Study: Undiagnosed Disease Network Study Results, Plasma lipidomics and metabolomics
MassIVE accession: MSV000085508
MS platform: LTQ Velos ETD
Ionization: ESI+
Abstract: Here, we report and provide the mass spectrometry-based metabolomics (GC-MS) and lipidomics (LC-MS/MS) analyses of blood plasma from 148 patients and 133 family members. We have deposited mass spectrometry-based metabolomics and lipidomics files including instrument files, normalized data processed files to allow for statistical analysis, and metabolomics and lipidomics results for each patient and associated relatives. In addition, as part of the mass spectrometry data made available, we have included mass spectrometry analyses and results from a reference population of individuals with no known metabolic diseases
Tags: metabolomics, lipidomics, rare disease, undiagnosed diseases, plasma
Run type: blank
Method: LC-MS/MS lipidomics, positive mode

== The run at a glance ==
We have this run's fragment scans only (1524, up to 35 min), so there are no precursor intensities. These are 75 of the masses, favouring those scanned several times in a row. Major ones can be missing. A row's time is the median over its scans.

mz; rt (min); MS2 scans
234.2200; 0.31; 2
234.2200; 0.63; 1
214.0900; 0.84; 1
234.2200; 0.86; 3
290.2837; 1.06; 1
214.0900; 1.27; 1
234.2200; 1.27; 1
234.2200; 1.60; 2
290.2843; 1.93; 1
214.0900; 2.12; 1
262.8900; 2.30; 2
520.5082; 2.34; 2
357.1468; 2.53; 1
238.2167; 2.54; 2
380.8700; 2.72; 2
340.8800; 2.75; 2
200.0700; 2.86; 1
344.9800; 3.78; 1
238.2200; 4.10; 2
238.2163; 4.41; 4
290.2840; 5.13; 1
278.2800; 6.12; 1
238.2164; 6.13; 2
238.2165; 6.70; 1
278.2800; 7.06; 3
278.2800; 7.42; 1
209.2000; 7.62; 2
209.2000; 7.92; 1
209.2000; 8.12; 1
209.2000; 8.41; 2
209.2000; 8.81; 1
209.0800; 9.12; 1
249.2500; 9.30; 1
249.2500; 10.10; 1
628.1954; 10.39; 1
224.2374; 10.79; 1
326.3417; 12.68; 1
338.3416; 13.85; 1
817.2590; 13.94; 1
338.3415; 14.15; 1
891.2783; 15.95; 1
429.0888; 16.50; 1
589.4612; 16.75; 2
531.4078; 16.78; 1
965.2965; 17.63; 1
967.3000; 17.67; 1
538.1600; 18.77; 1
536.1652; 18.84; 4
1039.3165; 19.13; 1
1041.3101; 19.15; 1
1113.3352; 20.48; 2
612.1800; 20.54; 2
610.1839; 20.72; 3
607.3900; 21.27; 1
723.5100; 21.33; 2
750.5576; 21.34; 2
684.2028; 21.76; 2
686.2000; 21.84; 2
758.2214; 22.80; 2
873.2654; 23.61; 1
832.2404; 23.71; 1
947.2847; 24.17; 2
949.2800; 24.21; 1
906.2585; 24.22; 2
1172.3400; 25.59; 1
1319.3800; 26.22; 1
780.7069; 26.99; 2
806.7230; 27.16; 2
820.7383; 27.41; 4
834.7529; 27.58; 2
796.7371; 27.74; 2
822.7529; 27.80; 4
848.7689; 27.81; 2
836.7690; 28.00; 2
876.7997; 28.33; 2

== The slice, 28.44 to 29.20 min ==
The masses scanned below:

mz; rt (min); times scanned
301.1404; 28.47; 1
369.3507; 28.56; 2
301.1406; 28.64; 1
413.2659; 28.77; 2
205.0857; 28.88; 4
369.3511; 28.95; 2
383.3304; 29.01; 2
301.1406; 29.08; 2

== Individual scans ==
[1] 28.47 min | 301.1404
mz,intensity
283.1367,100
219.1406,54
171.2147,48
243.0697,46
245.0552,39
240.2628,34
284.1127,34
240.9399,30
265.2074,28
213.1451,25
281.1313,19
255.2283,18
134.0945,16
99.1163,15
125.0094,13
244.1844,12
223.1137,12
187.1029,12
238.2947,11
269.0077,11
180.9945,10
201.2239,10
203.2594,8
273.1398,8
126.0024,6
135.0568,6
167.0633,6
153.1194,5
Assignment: Ion formula probably C16H22NaO4+. A better scan would help confirm this.

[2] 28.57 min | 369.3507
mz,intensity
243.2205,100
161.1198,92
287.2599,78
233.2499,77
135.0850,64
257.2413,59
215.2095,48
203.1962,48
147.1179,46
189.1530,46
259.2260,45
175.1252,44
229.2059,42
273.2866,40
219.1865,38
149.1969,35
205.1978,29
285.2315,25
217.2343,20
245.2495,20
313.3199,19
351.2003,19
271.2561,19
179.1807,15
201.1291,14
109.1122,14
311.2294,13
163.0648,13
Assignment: The ion is C27H45+. A better scan would help confirm this. Much of the strong signal is not assigned to this ion.

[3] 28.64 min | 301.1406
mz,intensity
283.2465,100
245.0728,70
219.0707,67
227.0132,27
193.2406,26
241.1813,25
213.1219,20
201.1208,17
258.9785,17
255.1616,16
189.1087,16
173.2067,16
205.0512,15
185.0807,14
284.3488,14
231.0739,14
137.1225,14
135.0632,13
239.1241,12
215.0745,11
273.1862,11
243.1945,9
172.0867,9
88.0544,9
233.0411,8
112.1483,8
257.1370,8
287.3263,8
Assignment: Ion formula probably C16H22NaO4+.

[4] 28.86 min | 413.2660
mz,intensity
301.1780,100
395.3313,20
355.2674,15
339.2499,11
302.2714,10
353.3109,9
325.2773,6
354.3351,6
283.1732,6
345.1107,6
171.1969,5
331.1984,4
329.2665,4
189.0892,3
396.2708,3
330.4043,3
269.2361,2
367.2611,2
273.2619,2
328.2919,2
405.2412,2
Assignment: Ion formula probably C24H38NaO4+.

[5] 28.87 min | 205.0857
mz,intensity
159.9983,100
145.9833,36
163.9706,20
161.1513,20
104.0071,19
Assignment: Ion formula probably C12H13O3+.

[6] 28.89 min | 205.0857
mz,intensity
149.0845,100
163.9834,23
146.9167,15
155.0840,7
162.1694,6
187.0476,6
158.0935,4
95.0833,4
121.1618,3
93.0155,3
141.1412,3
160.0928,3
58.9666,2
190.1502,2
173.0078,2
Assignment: The ion is C12H13O3+. A better scan would help confirm this. Much of the strong signal is not assigned to this ion.

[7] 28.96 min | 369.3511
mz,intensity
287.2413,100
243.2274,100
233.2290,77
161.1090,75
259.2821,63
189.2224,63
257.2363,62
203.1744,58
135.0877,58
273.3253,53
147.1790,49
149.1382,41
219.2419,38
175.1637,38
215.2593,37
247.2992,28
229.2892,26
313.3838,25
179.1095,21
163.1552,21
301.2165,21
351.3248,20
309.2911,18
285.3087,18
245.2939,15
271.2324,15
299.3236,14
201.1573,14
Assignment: The ion is C27H45+. A better scan would help confirm this. Much of the strong signal is not assigned to this ion.

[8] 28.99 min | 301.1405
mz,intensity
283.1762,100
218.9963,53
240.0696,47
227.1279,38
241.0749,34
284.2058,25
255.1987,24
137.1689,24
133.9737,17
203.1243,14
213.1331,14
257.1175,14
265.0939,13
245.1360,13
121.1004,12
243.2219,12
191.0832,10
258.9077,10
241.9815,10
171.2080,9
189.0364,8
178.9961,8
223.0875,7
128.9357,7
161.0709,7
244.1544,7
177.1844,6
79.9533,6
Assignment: Ion formula probably C16H22NaO4+. A better scan would help confirm this.

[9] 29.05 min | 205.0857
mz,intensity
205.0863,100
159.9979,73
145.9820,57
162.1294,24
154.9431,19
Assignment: Ion formula probably C12H13O3+.

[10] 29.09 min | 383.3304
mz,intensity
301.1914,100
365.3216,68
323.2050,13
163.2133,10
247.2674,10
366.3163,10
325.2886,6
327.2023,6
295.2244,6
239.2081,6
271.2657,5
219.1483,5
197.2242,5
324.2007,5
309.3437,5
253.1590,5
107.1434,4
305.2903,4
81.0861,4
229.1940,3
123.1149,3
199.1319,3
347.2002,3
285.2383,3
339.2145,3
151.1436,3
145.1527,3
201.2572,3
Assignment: Ion formula probably C27H43O+.

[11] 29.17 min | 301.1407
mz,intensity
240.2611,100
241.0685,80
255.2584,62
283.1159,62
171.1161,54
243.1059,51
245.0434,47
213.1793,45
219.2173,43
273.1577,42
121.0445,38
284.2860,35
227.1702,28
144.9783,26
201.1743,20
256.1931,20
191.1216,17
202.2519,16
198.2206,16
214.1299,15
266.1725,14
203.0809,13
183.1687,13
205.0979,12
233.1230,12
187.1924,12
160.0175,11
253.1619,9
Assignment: Ion formula probably C16H22NaO4+. A better scan would help confirm this.

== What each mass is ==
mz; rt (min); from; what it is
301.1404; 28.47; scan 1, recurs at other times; tentatively C16H22NaO4+ (perhaps background, or a peak's tail)
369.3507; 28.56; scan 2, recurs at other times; probably C27H45+ (the spectrum may be mixed) (perhaps background, or a peak's tail)
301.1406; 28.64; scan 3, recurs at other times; tentatively C16H22NaO4+ (perhaps background, or a peak's tail)
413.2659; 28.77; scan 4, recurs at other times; tentatively C24H38NaO4+ (perhaps background, or a peak's tail)
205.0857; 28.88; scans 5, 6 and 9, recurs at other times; tentatively C12H13O3+ (perhaps background, or a peak's tail)
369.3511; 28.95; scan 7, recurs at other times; probably C27H45+ (the spectrum may be mixed) (perhaps background, or a peak's tail)
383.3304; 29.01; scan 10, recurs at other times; tentatively C27H43O+ (perhaps background, or a peak's tail)
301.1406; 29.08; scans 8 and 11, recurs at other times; tentatively C16H22NaO4+ (perhaps background, or a peak's tail)